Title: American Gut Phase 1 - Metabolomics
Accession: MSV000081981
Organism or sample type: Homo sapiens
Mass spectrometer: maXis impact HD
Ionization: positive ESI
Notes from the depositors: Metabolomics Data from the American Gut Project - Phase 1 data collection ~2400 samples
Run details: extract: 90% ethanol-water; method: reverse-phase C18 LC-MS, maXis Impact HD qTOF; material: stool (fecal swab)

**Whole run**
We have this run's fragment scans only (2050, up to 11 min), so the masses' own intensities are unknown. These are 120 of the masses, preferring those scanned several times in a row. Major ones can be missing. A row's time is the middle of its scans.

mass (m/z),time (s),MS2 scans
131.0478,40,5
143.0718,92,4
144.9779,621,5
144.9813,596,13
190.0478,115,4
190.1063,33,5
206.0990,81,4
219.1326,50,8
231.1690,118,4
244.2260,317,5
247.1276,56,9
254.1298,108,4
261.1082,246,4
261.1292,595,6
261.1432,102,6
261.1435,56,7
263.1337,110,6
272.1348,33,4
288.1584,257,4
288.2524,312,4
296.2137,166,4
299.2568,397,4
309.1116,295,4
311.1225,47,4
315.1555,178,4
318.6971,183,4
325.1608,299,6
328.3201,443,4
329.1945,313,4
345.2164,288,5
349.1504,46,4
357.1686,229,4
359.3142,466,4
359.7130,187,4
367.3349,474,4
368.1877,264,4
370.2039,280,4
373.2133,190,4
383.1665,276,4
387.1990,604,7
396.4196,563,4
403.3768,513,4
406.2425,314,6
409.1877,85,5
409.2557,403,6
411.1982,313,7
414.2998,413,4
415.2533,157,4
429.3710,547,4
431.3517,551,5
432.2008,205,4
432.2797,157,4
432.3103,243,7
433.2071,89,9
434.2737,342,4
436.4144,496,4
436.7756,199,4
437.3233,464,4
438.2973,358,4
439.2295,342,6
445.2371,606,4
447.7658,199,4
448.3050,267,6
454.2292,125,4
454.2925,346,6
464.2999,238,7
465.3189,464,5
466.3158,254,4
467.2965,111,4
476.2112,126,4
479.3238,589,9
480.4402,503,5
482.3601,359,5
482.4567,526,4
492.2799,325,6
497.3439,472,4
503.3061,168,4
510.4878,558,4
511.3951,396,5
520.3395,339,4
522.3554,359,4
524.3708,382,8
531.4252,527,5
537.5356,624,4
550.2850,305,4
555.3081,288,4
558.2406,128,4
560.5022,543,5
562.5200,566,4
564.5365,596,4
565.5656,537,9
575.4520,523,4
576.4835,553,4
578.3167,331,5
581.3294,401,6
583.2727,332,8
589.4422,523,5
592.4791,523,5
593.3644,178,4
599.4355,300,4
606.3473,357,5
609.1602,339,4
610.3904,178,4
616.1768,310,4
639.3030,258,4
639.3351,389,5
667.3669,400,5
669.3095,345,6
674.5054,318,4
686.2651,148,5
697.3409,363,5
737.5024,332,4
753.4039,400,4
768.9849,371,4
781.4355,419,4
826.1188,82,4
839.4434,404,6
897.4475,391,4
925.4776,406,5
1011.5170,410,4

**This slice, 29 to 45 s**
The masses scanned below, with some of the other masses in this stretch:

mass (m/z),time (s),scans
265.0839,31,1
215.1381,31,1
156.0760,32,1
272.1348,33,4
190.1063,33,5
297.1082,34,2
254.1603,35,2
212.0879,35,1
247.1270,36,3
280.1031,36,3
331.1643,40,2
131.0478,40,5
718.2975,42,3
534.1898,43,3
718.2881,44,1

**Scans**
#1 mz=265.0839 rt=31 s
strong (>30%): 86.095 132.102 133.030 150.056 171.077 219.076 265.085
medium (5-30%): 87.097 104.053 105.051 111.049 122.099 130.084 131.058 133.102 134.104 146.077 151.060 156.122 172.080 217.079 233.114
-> Mass differences fit CH2O2 to 219.076, CH4S to 217.079. Low-mass fragments fit 86.095 C5H12N+. Often a marker: 86.095 (leucine or isoleucine immonium); isomers are possible. Formula: undetermined. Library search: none.

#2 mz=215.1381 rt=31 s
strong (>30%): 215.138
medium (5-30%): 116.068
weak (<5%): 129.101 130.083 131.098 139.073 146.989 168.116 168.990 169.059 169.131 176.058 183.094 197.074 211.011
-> Ion C10H19N2O3+, likely [M+H]+ of C10H18N2O3; structure open.

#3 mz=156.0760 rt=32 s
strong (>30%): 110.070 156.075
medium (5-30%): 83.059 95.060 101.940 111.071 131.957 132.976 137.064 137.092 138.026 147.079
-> Ion C6H10N3O2+, likely [M+H]+ of C6H9N3O2; structure open.

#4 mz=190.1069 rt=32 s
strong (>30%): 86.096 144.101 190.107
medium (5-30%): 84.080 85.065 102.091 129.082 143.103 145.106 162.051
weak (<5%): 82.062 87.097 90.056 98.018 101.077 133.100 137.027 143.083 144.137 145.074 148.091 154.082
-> Composition C8H16NO4+; not identified further. This scan alone may not settle the call. (p = 0.97).
Peak assignments: 84.080 = C5H10N+ | 85.065 = C5H9O+ | 86.096 = C5H12N+ | 102.091 = C5H12NO+ | 144.101 = C7H14NO2+ | 190.107 = precursor

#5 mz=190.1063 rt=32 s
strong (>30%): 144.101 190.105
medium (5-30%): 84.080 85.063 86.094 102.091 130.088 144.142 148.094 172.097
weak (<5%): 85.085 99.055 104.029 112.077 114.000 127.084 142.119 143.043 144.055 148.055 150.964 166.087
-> Composition C8H16NO4+; not identified further. This scan alone may not settle the call. (p = 0.96).
Peak assignments: 84.080 = C5H10N+ | 85.063 = C5H9O+ | 102.091 = C5H12NO+ | 144.101 = C7H14NO2+ | 190.105 = precursor

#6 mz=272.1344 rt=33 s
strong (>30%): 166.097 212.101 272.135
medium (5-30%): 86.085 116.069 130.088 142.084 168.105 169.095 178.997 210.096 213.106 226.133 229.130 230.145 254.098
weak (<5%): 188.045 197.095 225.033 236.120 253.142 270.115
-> Low-mass fragments fit 116.069 C5H10NO2+. Formula: undetermined. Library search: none.

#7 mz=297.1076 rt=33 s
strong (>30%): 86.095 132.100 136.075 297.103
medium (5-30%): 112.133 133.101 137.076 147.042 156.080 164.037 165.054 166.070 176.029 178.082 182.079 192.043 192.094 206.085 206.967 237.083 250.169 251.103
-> Ion C13H17N2O6+, likely [M+H]+ of C13H16N2O6; structure open. (p = 0.80).
Peak assignments: 86.095 = C5H12N+ | 136.075 = C8H10NO+ | 147.042 = C9H7O2+ | 156.080 = C11H10N+ | 165.054 = C9H9O3+ | 166.070 = C5H12NO5+ | 182.079 = C9H12NO3+ | 297.103 = precursor
Candidates for C13H16N2O6 [M+H]+, with the chance of each: Aspartyltyrosine, NC(CC(=O)O)C(=O)NC(Cc1ccc(O)cc1)C(=O)O (32%) | NC(CC(=O)NC(Cc1ccc(O)cc1)C(=O)O)C(=O)O (6%) | Tyrosyl-Aspartate, NC(Cc1ccc(O)cc1)C(=O)NC(CC(=O)O)C(=O)O (5%) | none of these (57%)

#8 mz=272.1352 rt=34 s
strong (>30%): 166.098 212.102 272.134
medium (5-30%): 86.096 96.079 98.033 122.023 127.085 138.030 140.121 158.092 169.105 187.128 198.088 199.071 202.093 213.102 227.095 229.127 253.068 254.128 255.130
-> Mass differences fit HNCO to 229.127. Low-mass fragments fit 86.096 C5H12N+. Formula: undetermined. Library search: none.

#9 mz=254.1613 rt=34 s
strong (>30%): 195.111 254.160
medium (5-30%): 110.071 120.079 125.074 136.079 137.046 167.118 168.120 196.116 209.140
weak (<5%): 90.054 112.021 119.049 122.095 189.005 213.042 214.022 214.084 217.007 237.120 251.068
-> Ion C11H20N5O2+, likely [M+H]+ of C11H19N5O2; structure open. (p = 0.82). Likely class: Carboxylic acids and derivatives. This scan alone may not settle the call.
Peak assignments: 90.054 = C3H8NO2+ | 110.071 = C5H8N3+ | 119.049 = C8H7O+ | 120.079 = C8H10N+ | 122.095 = C8H12N+ | 195.111 = C10H15N2O2+ | 254.160 = precursor
Candidates for C11H19N5O2 [M+H]+, with the chance of each: Verpacamide A, NC(N)=NCCCC1NC(=O)C2CCCN2C1=O (41%) | none of these (59%)

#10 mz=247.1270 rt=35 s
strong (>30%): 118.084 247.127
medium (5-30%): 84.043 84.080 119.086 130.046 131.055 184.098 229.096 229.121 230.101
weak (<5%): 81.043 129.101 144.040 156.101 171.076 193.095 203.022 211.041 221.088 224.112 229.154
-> Tentative composition C10H19N2O5+. (p = 0.58). Likely class: Carboxylic acids and derivatives.
Peak assignments: 81.043 = C4H5N2+ | 84.043 = C4H6NO+ | 84.080 = C5H10N+ | 118.084 = C5H12NO2+ | 129.101 = C6H13N2O+ | 156.101 = C8H14NO2+ | 171.076 = C7H11N2O3+ | 193.095 = C10H13N2O2+ | 230.101 = C10H16NO5+ | 247.127 = precursor
Candidates for C10H18N2O5 [M+H]+, with the chance of each: 2-amino-5-[[(1S)-1-carboxybutyl]amino]-5-oxopentanoic acid, CCCC(NC(=O)CCC(N)C(=O)O)C(=O)O (32%) | gamma-glutamylvaline, CC(C)C(NC(=O)CCC(N)C(=O)O)C(=O)O (15%) | none of these (53%)

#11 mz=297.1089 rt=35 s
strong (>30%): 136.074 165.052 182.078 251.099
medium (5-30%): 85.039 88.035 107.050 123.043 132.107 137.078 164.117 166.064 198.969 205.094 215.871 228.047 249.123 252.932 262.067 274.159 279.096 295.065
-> Ion C13H17N2O6+, likely [M+H]+ of C13H16N2O6; structure open. (p = 0.80).
Peak assignments: 85.039 = C3H5N2O+ | 123.043 = C7H7O2+ | 136.074 = C8H10NO+ | 165.052 = C9H9O3+ | 166.064 = C12H8N+ | 228.047 = C9H10NO6+ | 251.099 = C12H15N2O4+ | 262.067 = C13H12NO5+ | 279.096 = C13H15N2O5+
Candidates for C13H16N2O6 [M+H]+, with the chance of each: Aspartyltyrosine, NC(CC(=O)O)C(=O)NC(Cc1ccc(O)cc1)C(=O)O (39%) | NC(CC(=O)NC(Cc1ccc(O)cc1)C(=O)O)C(=O)O (9%) | none of these (52%)

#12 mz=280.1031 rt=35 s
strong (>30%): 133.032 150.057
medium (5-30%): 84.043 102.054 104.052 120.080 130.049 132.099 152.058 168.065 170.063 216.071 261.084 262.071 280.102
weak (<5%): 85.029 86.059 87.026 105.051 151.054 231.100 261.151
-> Low-mass fragments fit 130.049 C5H8NO3+, 120.080 C8H10N+, 102.054 C4H8NO2+, 84.043 C4H6NO+. Often a marker: 84.043 (glutamate or glutamine fragment); isomers are possible. Formula: undetermined. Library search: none.

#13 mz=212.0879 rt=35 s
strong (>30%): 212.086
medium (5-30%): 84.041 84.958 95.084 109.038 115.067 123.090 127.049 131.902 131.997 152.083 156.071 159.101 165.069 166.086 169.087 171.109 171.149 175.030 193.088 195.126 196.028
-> Composition C8H15NNaO4+; not identified further. This ion alone may not settle the call.

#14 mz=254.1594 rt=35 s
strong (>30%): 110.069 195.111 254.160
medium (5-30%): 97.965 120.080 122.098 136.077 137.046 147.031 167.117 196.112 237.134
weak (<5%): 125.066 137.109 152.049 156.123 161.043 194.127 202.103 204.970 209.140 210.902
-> Tentative composition C11H20N5O2+. (p = 0.52).
Peak assignments: 110.069 = C5H8N3+ | 120.080 = C8H10N+ | 156.123 = C6H14N5+ | 167.117 = C9H15N2O+ | 194.127 = C10H16N3O+ | 195.111 = C10H15N2O2+ | 237.134 = C11H17N4O2+ | 254.160 = precursor
Candidates for C11H19N5O2 [M+H]+, with the chance of each: Verpacamide A, NC(N)=NCCCC1NC(=O)C2CCCN2C1=O (39%) | none of these (61%)

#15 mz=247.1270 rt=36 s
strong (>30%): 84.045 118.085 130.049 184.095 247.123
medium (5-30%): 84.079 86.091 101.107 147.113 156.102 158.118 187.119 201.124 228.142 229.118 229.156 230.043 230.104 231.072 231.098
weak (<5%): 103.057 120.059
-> Mass differences fit C5H7NO3 to 118.085. Low-mass fragments fit 156.102 C8H14NO2+, 130.049 C5H8NO3+, 118.085 C5H12NO2+, 101.107 C5H13N2+, 84.079 C5H10N+, 84.045 C4H6NO+. Often a marker: 84.045 (glutamate or glutamine fragment); isomers are possible. Formula: undetermined. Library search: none.

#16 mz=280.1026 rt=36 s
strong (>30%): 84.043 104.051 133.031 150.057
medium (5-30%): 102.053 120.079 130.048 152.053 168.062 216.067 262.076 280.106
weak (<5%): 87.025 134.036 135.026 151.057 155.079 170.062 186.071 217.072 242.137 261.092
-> C11H22NO3S2+ fits the precursor's mass; [M+H]+ of C11H21NO3S2. Structure not assigned.
Peak assignments: 84.043 = C4H6NO+ | 102.053 = C4H8NO2+ | 104.051 = C4H10NS+ | 120.079 = C8H10N+ | 130.048 = C5H8NO3+ | 133.031 = C5H9O2S+ | 150.057 = C5H12NO2S+ | 151.057 = C9H11S+ | 152.053 = C8H10NS+ | 170.062 = C8H12NOS+ | 216.067 = C9H14NO3S+

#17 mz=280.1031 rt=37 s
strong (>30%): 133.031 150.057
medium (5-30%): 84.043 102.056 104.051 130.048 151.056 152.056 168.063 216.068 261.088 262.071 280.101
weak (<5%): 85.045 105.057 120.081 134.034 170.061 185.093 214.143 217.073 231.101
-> Low-mass fragments fit 130.048 C5H8NO3+, 84.043 C4H6NO+. Often a marker: 84.043 (glutamate or glutamine fragment); isomers are possible. Formula candidates: C11H22NO3S2+, score 0.32. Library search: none.

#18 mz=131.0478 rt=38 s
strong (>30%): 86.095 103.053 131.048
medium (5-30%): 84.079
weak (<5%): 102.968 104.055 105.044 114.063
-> Mass differences fit CO to 103.053. Low-mass fragments fit 103.053 C8H7+, 84.079 C5H10N+. Formula: undetermined. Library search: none.

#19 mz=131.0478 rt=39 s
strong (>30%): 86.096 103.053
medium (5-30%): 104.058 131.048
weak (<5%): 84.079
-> Mass differences fit CO to 103.053. Low-mass fragments fit 103.053 C8H7+. Formula: undetermined. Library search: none.

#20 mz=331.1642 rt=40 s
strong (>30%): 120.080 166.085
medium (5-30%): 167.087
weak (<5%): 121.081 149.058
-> Composition C18H23N2O4+; not identified further. (p = 1.00). Likely class: Carboxylic acids and derivatives.
Peak assignments: 120.080 = C8H10N+ | 166.085 = C9H12NO2+

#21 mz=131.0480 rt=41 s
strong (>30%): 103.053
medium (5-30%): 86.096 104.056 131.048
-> Mass differences fit CO to 103.053. Low-mass fragments fit 103.053 C8H7+. Formula: undetermined. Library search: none.

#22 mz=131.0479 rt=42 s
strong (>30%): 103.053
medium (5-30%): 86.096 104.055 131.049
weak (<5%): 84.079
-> Mass differences fit CO to 103.053. Low-mass fragments fit 103.053 C8H7+. Formula: undetermined. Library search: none.

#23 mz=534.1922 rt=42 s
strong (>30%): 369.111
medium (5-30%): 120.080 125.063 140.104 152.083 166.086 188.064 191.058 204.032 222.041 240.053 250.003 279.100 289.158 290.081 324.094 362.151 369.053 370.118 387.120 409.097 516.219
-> Low-mass fragments fit 166.086 C9H12NO2+, 120.080 C8H10N+. Formula candidates: C21H32N3O13+, score 0.11. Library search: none.

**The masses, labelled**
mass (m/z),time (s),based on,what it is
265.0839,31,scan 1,unassigned
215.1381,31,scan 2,probably C10H18N2O3 [M+H]+
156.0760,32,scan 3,probably C6H9N3O2 [M+H]+
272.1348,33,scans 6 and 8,unassigned
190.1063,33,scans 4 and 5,probably C8H16NO4+
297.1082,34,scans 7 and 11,probably C13H16N2O6 [M+H]+
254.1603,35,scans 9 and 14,probably C11H19N5O2 [M+H]+
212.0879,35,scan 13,probably C8H15NNaO4+
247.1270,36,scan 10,tentatively C10H19N2O5+
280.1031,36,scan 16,probably C11H21NO3S2 [M+H]+
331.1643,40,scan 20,C18H23N2O4+
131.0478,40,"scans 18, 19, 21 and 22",unassigned
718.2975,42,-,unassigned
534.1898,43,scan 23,unassigned
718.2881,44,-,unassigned